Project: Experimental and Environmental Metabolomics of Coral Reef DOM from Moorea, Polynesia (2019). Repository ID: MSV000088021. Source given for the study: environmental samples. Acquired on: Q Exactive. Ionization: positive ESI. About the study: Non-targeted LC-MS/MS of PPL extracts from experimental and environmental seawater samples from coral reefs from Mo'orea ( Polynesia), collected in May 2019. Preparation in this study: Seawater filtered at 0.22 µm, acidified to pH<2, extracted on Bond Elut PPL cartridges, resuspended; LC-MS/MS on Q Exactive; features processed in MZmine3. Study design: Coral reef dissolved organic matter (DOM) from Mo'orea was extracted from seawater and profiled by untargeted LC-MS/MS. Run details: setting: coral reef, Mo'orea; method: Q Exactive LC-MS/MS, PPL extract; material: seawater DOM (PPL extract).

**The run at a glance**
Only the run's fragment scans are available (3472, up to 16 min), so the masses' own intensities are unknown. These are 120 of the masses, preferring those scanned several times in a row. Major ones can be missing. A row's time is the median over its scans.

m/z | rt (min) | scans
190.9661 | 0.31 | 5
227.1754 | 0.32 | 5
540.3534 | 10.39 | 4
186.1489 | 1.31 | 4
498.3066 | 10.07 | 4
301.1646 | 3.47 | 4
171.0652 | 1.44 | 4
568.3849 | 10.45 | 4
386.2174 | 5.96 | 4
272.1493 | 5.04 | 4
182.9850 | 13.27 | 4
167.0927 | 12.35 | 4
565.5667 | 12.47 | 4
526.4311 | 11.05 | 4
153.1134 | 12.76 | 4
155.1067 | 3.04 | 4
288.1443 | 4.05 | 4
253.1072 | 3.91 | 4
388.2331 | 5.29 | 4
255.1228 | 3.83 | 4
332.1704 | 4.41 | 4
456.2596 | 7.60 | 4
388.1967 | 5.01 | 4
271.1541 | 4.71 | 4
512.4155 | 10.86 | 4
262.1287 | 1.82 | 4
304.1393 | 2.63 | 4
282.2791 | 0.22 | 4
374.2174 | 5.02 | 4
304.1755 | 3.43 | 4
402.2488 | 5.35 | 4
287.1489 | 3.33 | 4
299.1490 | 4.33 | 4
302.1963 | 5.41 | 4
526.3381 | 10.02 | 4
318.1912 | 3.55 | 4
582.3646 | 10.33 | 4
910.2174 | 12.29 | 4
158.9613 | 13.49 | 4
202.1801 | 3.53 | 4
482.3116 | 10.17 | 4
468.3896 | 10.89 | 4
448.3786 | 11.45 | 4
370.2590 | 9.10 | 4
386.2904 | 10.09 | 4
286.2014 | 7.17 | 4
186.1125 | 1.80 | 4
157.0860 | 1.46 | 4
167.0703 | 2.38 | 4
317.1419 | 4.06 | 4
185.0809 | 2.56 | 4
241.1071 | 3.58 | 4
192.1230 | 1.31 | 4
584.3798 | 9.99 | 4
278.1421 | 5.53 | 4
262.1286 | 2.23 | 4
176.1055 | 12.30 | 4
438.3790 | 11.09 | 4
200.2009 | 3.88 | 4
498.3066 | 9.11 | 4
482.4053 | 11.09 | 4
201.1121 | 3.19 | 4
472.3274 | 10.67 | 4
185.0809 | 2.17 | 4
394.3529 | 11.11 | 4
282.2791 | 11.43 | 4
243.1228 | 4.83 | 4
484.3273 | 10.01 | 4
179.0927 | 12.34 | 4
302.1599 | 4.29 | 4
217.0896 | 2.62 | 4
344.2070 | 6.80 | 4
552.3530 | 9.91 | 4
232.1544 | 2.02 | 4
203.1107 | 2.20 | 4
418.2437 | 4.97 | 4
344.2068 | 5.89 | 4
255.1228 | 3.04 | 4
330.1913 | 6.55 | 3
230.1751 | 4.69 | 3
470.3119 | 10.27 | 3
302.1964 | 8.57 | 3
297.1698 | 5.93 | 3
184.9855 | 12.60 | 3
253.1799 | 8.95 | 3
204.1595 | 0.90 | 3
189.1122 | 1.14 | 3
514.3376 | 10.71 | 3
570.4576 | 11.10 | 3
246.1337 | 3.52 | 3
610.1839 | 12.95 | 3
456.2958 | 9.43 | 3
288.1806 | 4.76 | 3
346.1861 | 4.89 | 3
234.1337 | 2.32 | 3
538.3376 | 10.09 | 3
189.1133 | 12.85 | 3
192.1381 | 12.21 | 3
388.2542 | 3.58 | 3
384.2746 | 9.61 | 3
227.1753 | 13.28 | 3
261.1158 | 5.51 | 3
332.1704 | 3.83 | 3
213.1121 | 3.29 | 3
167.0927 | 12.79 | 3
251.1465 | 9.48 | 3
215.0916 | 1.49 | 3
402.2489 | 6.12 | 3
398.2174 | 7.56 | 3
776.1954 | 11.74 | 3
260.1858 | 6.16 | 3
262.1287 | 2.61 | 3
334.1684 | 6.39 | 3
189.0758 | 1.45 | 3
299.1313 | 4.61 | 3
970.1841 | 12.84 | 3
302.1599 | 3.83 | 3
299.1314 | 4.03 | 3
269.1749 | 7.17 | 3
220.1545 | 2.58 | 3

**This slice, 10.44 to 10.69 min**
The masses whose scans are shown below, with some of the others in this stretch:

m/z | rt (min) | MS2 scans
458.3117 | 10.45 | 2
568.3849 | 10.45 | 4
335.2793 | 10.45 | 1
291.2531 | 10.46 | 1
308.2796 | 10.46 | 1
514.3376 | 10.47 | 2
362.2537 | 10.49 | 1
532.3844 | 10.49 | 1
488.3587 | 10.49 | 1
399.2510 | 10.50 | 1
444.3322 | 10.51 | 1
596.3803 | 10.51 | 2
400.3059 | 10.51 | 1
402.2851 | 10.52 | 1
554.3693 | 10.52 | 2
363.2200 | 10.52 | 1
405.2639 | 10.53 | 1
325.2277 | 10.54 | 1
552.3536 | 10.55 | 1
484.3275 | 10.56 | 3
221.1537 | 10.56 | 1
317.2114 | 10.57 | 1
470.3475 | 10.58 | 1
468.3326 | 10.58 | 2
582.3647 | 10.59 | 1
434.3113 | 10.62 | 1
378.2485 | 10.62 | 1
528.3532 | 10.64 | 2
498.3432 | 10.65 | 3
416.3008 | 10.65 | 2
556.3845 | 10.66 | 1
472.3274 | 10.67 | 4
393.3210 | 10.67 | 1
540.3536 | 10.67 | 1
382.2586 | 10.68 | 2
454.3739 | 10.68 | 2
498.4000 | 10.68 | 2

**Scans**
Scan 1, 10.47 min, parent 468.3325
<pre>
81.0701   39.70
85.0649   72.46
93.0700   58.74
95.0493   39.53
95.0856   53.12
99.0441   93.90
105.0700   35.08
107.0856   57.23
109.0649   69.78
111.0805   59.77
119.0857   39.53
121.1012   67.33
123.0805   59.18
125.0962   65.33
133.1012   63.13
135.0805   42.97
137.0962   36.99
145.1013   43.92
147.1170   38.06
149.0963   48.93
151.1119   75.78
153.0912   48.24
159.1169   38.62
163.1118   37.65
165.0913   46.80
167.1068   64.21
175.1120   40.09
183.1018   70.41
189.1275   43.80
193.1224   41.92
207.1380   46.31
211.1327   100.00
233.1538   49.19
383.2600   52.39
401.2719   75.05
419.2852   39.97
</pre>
Ion formula probably C26H46NO6+. (p = 0.67).
Fragment ions:
m/z 233.1538 C15H21O2+
m/z 211.1327 C12H19O3+
m/z 207.1380 C13H19O2+
m/z 193.1224 C12H17O2+
m/z 189.1275 C13H17O+
m/z 175.1120 C12H15O+
m/z 163.1118 C11H15O+
m/z 159.1169 C12H15+
m/z 151.1119 C10H15O+
m/z 147.1170 C11H15+
m/z 119.0857 C9H11+
m/z 111.0805 C7H11O+
m/z 109.0649 C7H9O+
m/z 107.0856 C8H11+
m/z 105.0700 C8H9+
m/z 99.0441 C5H7O2+
m/z 95.0856 C7H11+
m/z 95.0493 C6H7O+
m/z 93.0700 C7H9+
m/z 85.0649 C5H9O+
m/z 81.0701 C6H9+

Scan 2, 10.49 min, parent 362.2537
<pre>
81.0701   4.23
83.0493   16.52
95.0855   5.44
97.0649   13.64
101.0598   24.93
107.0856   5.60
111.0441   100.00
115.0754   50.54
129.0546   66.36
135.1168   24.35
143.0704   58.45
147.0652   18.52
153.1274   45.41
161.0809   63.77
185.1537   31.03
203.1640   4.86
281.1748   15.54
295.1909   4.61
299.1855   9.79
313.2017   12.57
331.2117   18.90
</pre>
Ion formula C18H36NO6+; adduct and structure open. (p = 1.00). Likely class: Fatty Acyls.
Fragment ions:
m/z 331.2117 C17H31O6+
m/z 313.2017 C17H29O5+
m/z 299.1855 C16H27O5+
m/z 295.1909 C17H27O4+
m/z 281.1748 C16H25O4+
m/z 203.1640 C11H23O3+
m/z 185.1537 C11H21O2+
m/z 161.0809 C7H13O4+
m/z 153.1274 C10H17O+
m/z 147.0652 C6H11O4+
m/z 143.0704 C7H11O3+
m/z 135.1168 C10H15+
m/z 129.0546 C6H9O3+
m/z 115.0754 C6H11O2+
m/z 111.0441 C6H7O2+
m/z 107.0856 C8H11+
m/z 101.0598 C5H9O2+
m/z 97.0649 C6H9O+
m/z 95.0855 C7H11+
m/z 83.0493 C5H7O+
m/z 81.0701 C6H9+

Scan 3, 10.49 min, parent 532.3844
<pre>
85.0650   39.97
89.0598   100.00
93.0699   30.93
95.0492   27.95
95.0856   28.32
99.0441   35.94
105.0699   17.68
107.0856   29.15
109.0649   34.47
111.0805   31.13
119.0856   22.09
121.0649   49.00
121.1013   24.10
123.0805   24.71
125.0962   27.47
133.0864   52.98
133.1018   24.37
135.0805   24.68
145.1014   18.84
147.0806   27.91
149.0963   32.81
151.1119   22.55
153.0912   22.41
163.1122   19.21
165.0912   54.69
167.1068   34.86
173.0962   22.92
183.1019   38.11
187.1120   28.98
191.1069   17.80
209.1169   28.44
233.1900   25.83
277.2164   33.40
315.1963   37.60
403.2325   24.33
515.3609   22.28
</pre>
Ion formula probably C28H54NO8+. (p = 0.51).
Fragment ions:
m/z 403.2325 C20H35O8+
m/z 277.2164 C18H29O2+
m/z 233.1900 C16H25O+
m/z 209.1169 C12H17O3+
m/z 191.1069 C12H15O2+
m/z 187.1120 C13H15O+
m/z 173.0962 C12H13O+
m/z 163.1122 C11H15O+
m/z 151.1119 C10H15O+
m/z 147.0806 C10H11O+
m/z 119.0856 C9H11+
m/z 111.0805 C7H11O+
m/z 109.0649 C7H9O+
m/z 107.0856 C8H11+
m/z 105.0699 C8H9+
m/z 99.0441 C5H7O2+
m/z 95.0856 C7H11+
m/z 95.0492 C6H7O+
m/z 93.0699 C7H9+
m/z 85.0650 C5H9O+

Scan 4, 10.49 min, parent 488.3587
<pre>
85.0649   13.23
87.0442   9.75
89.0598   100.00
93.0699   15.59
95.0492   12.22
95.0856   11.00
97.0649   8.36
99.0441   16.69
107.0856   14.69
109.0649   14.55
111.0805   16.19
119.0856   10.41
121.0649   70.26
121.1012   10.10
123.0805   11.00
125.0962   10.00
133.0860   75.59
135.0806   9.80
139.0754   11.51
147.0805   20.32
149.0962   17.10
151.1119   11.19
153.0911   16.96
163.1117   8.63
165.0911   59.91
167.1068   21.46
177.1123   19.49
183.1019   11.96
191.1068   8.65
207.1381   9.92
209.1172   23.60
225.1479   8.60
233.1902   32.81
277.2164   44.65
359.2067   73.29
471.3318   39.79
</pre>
Tentatively CC(C)(C)CC(C)(C)c1ccc(OCCOCCOCCOCCOCCOCCO)cc1 (C26H46O7, [M+NH4]+). (p = 0.50). Likely class: Benzene and substituted derivatives.
Ranked candidates for C26H46O7 [M+NH4]+:
0.50 CC(C)(C)CC(C)(C)c1ccc(OCCOCCOCCOCCOCCOCCO)cc1
0.50 not listed
Fragment ions:
m/z 471.3318 C26H47O7+
m/z 359.2067 C18H31O7+
m/z 233.1902 C16H25O+
m/z 225.1479 C13H21O3+
m/z 209.1172 C12H17O3+
m/z 207.1381 C13H19O2+
m/z 191.1068 C12H15O2+
m/z 163.1117 C11H15O+
m/z 151.1119 C10H15O+
m/z 147.0805 C10H11O+
m/z 119.0856 C9H11+
m/z 111.0805 C7H11O+
m/z 109.0649 C7H9O+
m/z 107.0856 C8H11+
m/z 99.0441 C5H7O2+
m/z 97.0649 C6H9O+
m/z 95.0856 C7H11+
m/z 95.0492 C6H7O+
m/z 93.0699 C7H9+
m/z 87.0442 C4H7O2+
m/z 85.0649 C5H9O+

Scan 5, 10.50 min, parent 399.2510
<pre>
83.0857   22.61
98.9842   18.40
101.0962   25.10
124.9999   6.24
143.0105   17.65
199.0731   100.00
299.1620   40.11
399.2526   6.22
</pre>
C18H39O7P, seen as [M+H]+. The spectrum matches Tri(butoxyethyl)phosphate, CCCCOCCOP(=O)(OCCOCCCC)OCCOCCCC (MSI level 2).
Fragment ions:
m/z 399.2526 C18H40O7P+ (precursor)
m/z 299.1620 C12H28O6P+
m/z 199.0731 C6H16O5P+
m/z 143.0105 C2H8O5P+
m/z 124.9999 C2H6O4P+
m/z 101.0962 C6H13O+
m/z 98.9842 H4O4P+
m/z 83.0857 C6H11+

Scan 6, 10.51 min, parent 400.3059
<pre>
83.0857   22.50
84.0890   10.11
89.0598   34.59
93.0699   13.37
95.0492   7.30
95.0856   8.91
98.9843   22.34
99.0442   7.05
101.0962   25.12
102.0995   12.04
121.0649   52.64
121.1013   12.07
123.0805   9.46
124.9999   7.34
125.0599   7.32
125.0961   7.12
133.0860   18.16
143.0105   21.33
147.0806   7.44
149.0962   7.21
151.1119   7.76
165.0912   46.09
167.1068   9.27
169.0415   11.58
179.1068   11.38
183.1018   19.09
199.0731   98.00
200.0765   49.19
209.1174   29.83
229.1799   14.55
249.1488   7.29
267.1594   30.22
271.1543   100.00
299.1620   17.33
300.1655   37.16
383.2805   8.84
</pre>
C22H42NO5+; most likely C22H38O5 as [M+NH4]+. No structure assigned. (p = 0.95).
Ranked candidates for C22H38O5 [M+NH4]+:
0.44 Triton X-45(n=4), CC(C)(C)CC(C)(C)c1ccc(OCCOCCOCCOCCO)cc1
0.56 not listed
Fragment ions:
m/z 383.2805 C22H39O5+
m/z 271.1543 C14H23O5+
m/z 229.1799 C13H25O3+
m/z 209.1174 C12H17O3+
m/z 179.1068 C11H15O2+
m/z 151.1119 C10H15O+
m/z 147.0806 C10H11O+
m/z 101.0962 C6H13O+
m/z 99.0442 C5H7O2+
m/z 95.0856 C7H11+
m/z 95.0492 C6H7O+
m/z 93.0699 C7H9+
m/z 83.0857 C6H11+

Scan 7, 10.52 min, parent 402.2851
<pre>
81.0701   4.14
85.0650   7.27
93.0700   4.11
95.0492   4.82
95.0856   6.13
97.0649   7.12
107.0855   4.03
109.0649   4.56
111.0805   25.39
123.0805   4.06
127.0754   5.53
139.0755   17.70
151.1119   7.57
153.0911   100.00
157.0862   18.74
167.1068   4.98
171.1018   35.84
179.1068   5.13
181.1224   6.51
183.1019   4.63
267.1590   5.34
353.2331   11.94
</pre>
C21H40NO6+; most likely C21H36O6 as [M+NH4]+. No structure assigned. (p = 0.83).
Fragment ions:
m/z 353.2331 C20H33O5+
m/z 181.1224 C11H17O2+
m/z 179.1068 C11H15O2+
m/z 171.1018 C9H15O3+
m/z 157.0862 C8H13O3+
m/z 151.1119 C10H15O+
m/z 111.0805 C7H11O+
m/z 109.0649 C7H9O+
m/z 107.0855 C8H11+
m/z 97.0649 C6H9O+
m/z 95.0856 C7H11+
m/z 95.0492 C6H7O+
m/z 93.0700 C7H9+
m/z 85.0650 C5H9O+
m/z 81.0701 C6H9+

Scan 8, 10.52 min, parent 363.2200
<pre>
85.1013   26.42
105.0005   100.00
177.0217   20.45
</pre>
C18H35O5S+; most likely C18H34O5S as [M+H]+. No structure assigned. (p = 0.96). Likely class: Carboxylic acids and derivatives.
Ranked candidates for C18H34O5S [M+H]+:
0.12 CCCCCCCCCCCCOC(=O)CCS(=O)CCC(=O)O (in silico)
0.88 not listed
Fragment ions:
m/z 177.0217 C6H9O4S+
m/z 105.0005 C3H5O2S+
m/z 85.1013 C6H13+

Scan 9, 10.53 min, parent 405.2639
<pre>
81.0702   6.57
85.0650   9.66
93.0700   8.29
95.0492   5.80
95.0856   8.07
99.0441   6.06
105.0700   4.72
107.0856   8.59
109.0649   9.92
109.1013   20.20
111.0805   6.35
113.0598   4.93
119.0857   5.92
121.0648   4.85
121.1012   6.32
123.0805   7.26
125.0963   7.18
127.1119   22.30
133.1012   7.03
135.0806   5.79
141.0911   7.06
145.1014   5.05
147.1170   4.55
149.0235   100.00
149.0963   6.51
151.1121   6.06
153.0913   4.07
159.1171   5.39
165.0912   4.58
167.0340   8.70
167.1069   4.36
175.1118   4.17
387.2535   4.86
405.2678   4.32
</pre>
C24H37O5+; most likely C24H36O5 as [M+H]+. No structure assigned. This scan alone may not settle the call. (p = 0.86).
Fragment ions:
m/z 405.2678 C24H37O5+ (precursor)
m/z 387.2535 C24H35O4+
m/z 175.1118 C12H15O+
m/z 167.0340 C8H7O4+
m/z 159.1171 C12H15+
m/z 151.1121 C10H15O+
m/z 149.0235 C8H5O3+
m/z 147.1170 C11H15+
m/z 141.0911 C8H13O2+
m/z 127.1119 C8H15O+
m/z 119.0857 C9H11+
m/z 113.0598 C6H9O2+
m/z 111.0805 C7H11O+
m/z 109.1013 C8H13+
m/z 109.0649 C7H9O+
m/z 107.0856 C8H11+
m/z 105.0700 C8H9+
m/z 99.0441 C5H7O2+
m/z 95.0856 C7H11+
m/z 95.0492 C6H7O+
m/z 93.0700 C7H9+
m/z 85.0650 C5H9O+
m/z 81.0702 C6H9+

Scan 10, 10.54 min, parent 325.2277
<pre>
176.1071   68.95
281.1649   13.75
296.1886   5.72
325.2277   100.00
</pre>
Ion formula C21H29N2O+; adduct and structure open. (p = 1.00).
Fragment ions:
m/z 325.2277 C21H29N2O+ (precursor)
m/z 281.1649 C18H21N2O+
m/z 176.1071 C11H14NO+

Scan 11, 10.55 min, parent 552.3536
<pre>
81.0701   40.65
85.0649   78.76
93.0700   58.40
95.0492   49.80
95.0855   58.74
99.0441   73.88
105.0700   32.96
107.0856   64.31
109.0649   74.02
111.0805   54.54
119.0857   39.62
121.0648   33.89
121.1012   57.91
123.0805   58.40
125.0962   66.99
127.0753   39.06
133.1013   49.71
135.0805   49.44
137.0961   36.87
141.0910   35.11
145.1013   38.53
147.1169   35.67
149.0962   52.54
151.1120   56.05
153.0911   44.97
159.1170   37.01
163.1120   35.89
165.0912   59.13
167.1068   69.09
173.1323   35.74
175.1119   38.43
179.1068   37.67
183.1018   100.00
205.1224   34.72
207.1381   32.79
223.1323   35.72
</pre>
C30H50NO8+; most likely C30H46O8 as [M+NH4]+. No structure assigned. (p = 0.99).
Fragment ions:
m/z 223.1323 C13H19O3+
m/z 207.1381 C13H19O2+
m/z 205.1224 C13H17O2+
m/z 179.1068 C11H15O2+
m/z 175.1119 C12H15O+
m/z 173.1323 C13H17+
m/z 163.1120 C11H15O+
m/z 159.1170 C12H15+
m/z 151.1120 C10H15O+
m/z 147.1169 C11H15+
m/z 141.0910 C8H13O2+
m/z 119.0857 C9H11+
m/z 111.0805 C7H11O+
m/z 109.0649 C7H9O+
m/z 107.0856 C8H11+
m/z 105.0700 C8H9+
m/z 99.0441 C5H7O2+
m/z 95.0855 C7H11+
m/z 95.0492 C6H7O+
m/z 93.0700 C7H9+
m/z 85.0649 C5H9O+
m/z 81.0701 C6H9+

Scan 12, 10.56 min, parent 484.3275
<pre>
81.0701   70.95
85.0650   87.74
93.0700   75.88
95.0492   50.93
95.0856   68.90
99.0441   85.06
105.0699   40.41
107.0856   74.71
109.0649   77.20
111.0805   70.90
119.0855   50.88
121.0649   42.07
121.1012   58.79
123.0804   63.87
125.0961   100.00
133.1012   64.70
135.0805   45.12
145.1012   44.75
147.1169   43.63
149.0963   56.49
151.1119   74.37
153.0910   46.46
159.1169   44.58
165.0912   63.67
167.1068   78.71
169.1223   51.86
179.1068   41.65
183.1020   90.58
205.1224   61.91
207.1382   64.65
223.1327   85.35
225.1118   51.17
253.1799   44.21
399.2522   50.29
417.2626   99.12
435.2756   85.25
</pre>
C26H46NO7+; most likely C26H42O7 as [M+NH4]+. No structure assigned. (p = 0.94).
Fragment ions:
m/z 435.2756 C25H39O6+
m/z 417.2626 C25H37O5+
m/z 399.2522 C25H35O4+
m/z 253.1799 C15H25O3+
m/z 225.1118 C12H17O4+
m/z 223.1327 C13H19O3+
m/z 207.1382 C13H19O2+
m/z 205.1224 C13H17O2+
m/z 179.1068 C11H15O2+
m/z 169.1223 C10H17O2+
m/z 159.1169 C12H15+
m/z 151.1119 C10H15O+
m/z 147.1169 C11H15+
m/z 119.0855 C9H11+
m/z 111.0805 C7H11O+
m/z 109.0649 C7H9O+
m/z 107.0856 C8H11+
m/z 105.0699 C8H9+
m/z 99.0441 C5H7O2+
m/z 95.0856 C7H11+
m/z 95.0492 C6H7O+
m/z 93.0700 C7H9+
m/z 85.0650 C5H9O+
m/z 81.0701 C6H9+

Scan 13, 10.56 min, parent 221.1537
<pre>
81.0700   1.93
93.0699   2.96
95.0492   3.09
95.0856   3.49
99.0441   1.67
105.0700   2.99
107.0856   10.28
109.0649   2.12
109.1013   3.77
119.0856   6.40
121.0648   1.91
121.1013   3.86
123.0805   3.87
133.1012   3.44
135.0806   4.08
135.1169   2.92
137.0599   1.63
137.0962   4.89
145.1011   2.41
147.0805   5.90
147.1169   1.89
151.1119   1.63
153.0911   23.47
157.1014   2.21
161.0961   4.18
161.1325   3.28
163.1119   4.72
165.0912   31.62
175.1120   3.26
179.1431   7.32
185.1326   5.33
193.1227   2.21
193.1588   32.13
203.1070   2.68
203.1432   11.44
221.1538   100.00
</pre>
C14H21O2+; most likely C14H20O2 as [M+H]+. No structure assigned. (p = 0.94).
Fragment ions:
m/z 221.1538 C14H21O2+ (precursor)
m/z 203.1432 C14H19O+
m/z 193.1588 C13H21O+
m/z 193.1227 C12H17O2+
m/z 185.1326 C14H17+
m/z 179.1431 C12H19O+
m/z 175.1120 C12H15O+
m/z 163.1119 C11H15O+
m/z 161.1325 C12H17+
m/z 161.0961 C11H13O+
m/z 157.1014 C12H13+
m/z 151.1119 C10H15O+
m/z 147.1169 C11H15+
m/z 147.0805 C10H11O+
m/z 137.0599 C8H9O2+
m/z 135.1169 C10H15+
m/z 119.0856 C9H11+
m/z 109.1013 C8H13+
m/z 109.0649 C7H9O+
m/z 107.0856 C8H11+
m/z 105.0700 C8H9+
m/z 99.0441 C5H7O2+
m/z 95.0856 C7H11+
m/z 95.0492 C6H7O+
m/z 93.0699 C7H9+
m/z 81.0700 C6H9+

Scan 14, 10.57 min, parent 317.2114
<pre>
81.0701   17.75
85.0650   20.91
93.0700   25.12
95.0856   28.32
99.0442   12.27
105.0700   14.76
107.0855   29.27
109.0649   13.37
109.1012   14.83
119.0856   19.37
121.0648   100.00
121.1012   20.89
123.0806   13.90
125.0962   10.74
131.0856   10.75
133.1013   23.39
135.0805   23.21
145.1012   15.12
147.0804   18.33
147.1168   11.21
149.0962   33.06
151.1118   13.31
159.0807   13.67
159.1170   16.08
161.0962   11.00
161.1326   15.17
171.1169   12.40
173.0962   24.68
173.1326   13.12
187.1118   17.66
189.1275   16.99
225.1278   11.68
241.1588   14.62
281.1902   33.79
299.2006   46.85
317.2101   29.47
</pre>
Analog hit: FA 18:4;O | [M+H-H2O]+ | delta +42.0106 | +C2H2O. That gives C20H29O3+. The formula is firmer than the structure.
Fragment ions:
m/z 317.2101 C20H29O3+ (precursor)
m/z 299.2006 C20H27O2+
m/z 189.1275 C13H17O+
m/z 187.1118 C13H15O+
m/z 173.1326 C13H17+
m/z 173.0962 C12H13O+
m/z 171.1169 C13H15+
m/z 161.1326 C12H17+
m/z 161.0962 C11H13O+
m/z 159.1170 C12H15+
m/z 159.0807 C11H11O+
m/z 151.1118 C10H15O+
m/z 147.1168 C11H15+
m/z 147.0804 C10H11O+
m/z 131.0856 C10H11+
m/z 119.0856 C9H11+
m/z 109.1012 C8H13+
m/z 109.0649 C7H9O+
m/z 107.0855 C8H11+
m/z 105.0700 C8H9+
m/z 99.0442 C5H7O2+
m/z 95.0856 C7H11+
m/z 93.0700 C7H9+
m/z 81.0701 C6H9+

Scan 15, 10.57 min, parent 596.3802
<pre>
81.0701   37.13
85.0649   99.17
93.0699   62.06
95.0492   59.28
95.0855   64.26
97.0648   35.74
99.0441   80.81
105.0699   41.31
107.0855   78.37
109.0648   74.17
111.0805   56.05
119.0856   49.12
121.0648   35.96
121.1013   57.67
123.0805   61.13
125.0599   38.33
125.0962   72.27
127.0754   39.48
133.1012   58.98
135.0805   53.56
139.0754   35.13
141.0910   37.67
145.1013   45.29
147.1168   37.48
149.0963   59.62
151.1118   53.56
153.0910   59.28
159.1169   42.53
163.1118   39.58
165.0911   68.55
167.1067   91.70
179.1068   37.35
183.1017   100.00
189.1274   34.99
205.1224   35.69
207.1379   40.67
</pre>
Ion formula probably C32H54NO9+. (p = 0.84).
Fragment ions:
m/z 207.1379 C13H19O2+
m/z 205.1224 C13H17O2+
m/z 189.1274 C13H17O+
m/z 179.1068 C11H15O2+
m/z 163.1118 C11H15O+
m/z 159.1169 C12H15+
m/z 151.1118 C10H15O+
m/z 147.1168 C11H15+
m/z 141.0910 C8H13O2+
m/z 119.0856 C9H11+
m/z 111.0805 C7H11O+
m/z 109.0648 C7H9O+
m/z 107.0855 C8H11+
m/z 105.0699 C8H9+
m/z 99.0441 C5H7O2+
m/z 97.0648 C6H9O+
m/z 95.0855 C7H11+
m/z 95.0492 C6H7O+
m/z 93.0699 C7H9+
m/z 85.0649 C5H9O+
m/z 81.0701 C6H9+

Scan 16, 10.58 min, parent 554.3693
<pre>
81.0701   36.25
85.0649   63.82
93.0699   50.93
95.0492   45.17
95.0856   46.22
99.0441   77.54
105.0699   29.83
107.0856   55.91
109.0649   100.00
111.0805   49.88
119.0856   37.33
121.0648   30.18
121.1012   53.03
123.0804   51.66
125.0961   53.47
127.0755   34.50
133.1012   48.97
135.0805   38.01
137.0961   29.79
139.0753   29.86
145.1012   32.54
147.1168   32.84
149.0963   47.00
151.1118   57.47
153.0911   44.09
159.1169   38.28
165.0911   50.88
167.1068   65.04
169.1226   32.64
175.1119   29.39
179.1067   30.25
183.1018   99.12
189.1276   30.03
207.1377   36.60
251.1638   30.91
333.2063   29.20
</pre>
C30H52NO8+; most likely C30H48O8 as [M+NH4]+. No structure assigned. (p = 0.92).
Fragment ions:
m/z 333.2063 C20H29O4+
m/z 251.1638 C15H23O3+
m/z 207.1377 C13H19O2+
m/z 189.1276 C13H17O+
m/z 179.1067 C11H15O2+
m/z 175.1119 C12H15O+
m/z 169.1226 C10H17O2+
m/z 159.1169 C12H15+
m/z 151.1118 C10H15O+
m/z 147.1168 C11H15+
m/z 119.0856 C9H11+
m/z 111.0805 C7H11O+
m/z 109.0649 C7H9O+
m/z 107.0856 C8H11+
m/z 105.0699 C8H9+
m/z 99.0441 C5H7O2+
m/z 95.0856 C7H11+
m/z 95.0492 C6H7O+
m/z 93.0699 C7H9+
m/z 85.0649 C5H9O+
m/z 81.0701 C6H9+

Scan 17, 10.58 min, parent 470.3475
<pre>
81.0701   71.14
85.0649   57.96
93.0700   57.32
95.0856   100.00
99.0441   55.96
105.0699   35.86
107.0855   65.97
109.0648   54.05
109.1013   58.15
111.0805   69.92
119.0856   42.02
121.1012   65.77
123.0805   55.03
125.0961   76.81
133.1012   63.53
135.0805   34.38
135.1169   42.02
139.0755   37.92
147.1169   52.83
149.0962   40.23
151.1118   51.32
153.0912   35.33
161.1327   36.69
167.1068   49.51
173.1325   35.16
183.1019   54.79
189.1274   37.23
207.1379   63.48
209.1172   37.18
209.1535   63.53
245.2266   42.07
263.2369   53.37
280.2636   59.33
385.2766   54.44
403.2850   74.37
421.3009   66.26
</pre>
Ion formula probably C26H48NO6+. (p = 0.62).
Fragment ions:
m/z 403.2850 C25H39O4+
m/z 280.2636 C18H34NO+
m/z 263.2369 C18H31O+
m/z 245.2266 C18H29+
m/z 209.1535 C13H21O2+
m/z 209.1172 C12H17O3+
m/z 207.1379 C13H19O2+
m/z 189.1274 C13H17O+
m/z 173.1325 C13H17+
m/z 161.1327 C12H17+
m/z 151.1118 C10H15O+
m/z 147.1169 C11H15+
m/z 135.1169 C10H15+
m/z 119.0856 C9H11+
m/z 111.0805 C7H11O+
m/z 109.1013 C8H13+
m/z 109.0648 C7H9O+
m/z 107.0855 C8H11+
m/z 105.0699 C8H9+
m/z 99.0441 C5H7O2+
m/z 95.0856 C7H11+
m/z 93.0700 C7H9+
m/z 85.0649 C5H9O+
m/z 81.0701 C6H9+

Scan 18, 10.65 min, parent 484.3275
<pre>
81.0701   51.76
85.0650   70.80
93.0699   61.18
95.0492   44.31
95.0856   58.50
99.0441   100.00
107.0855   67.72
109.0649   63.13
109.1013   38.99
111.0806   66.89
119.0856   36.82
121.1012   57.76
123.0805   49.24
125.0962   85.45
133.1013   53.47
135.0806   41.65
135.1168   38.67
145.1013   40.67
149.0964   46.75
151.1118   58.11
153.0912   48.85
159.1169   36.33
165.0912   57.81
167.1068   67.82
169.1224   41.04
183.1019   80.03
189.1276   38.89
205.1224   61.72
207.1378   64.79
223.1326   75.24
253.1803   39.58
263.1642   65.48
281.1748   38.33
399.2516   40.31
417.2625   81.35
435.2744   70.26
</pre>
Ion formula C26H46NO7+; adduct and structure open. (p = 0.97).
Fragment ions:
m/z 435.2744 C25H39O6+
m/z 417.2625 C25H37O5+
m/z 281.1748 C16H25O4+
m/z 263.1642 C16H23O3+
m/z 253.1803 C15H25O3+
m/z 223.1326 C13H19O3+
m/z 207.1378 C13H19O2+
m/z 205.1224 C13H17O2+
m/z 189.1276 C13H17O+
m/z 169.1224 C10H17O2+
m/z 159.1169 C12H15+
m/z 151.1118 C10H15O+
m/z 135.1168 C10H15+
m/z 119.0856 C9H11+
m/z 111.0806 C7H11O+
m/z 109.1013 C8H13+
m/z 109.0649 C7H9O+
m/z 107.0855 C8H11+
m/z 99.0441 C5H7O2+
m/z 95.0856 C7H11+
m/z 95.0492 C6H7O+
m/z 93.0699 C7H9+
m/z 85.0650 C5H9O+
m/z 81.0701 C6H9+

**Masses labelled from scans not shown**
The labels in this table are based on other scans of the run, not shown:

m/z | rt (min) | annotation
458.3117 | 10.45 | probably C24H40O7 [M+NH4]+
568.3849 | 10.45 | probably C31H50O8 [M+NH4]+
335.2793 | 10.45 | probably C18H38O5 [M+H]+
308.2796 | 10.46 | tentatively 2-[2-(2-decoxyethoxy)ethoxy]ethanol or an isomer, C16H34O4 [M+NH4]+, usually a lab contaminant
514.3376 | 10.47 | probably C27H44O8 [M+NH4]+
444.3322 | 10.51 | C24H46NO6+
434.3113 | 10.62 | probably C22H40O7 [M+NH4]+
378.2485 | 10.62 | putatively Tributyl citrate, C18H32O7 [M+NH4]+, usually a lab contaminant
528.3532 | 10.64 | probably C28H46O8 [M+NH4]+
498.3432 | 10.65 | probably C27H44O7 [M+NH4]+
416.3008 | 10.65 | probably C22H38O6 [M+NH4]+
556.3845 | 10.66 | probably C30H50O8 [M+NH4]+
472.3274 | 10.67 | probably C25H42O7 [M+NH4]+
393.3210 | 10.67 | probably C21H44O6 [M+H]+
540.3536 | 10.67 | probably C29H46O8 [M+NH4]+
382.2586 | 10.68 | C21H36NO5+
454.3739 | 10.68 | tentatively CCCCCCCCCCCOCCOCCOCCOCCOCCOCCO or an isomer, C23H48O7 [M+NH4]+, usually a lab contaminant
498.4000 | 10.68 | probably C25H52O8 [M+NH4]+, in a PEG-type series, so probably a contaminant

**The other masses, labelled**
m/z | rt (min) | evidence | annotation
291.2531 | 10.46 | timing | probably [M+H]+ of the molecule that gives 308.2796 (tentatively 2-[2-(2-decoxyethoxy)ethoxy]ethanol or an isomer), usually a lab contaminant
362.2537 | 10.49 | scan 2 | C18H36NO6+
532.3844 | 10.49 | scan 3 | tentatively C28H54NO8+
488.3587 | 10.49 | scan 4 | tentatively CC(C)(C)CC(C)(C)c1ccc(OCCOCCOCCOCCOCCOCCO)cc1, C26H46O7 [M+NH4]+, usually a lab contaminant
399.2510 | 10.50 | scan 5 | putatively Tri(butoxyethyl)phosphate, C18H39O7P [M+H]+, usually a lab contaminant
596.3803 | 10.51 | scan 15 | tentatively C32H54NO9+
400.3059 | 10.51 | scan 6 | probably C22H38O5 [M+NH4]+
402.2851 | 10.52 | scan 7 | probably C21H36O6 [M+NH4]+
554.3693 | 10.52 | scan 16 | probably C30H48O8 [M+NH4]+
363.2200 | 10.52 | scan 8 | probably C18H34O5S [M+H]+
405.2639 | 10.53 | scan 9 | probably C24H36O5 [M+H]+
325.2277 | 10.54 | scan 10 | C21H29N2O+
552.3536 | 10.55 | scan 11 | probably C30H46O8 [M+NH4]+
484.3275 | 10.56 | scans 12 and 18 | probably C26H42O7 [M+NH4]+
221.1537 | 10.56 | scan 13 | probably C14H20O2 [M+H]+
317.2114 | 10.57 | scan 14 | C20H29O3+
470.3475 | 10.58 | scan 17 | tentatively C26H48NO6+
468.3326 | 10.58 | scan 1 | tentatively C26H46NO6+
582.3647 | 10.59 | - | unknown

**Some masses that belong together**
- At 10.46 min, 2 masses probably come from one molecule, tentatively 2-[2-(2-decoxyethoxy)ethoxy]ethanol or an isomer (C16H34O4), usually a lab contaminant: 308.2796 [M+NH4]+ and 291.2531 [M+H]+.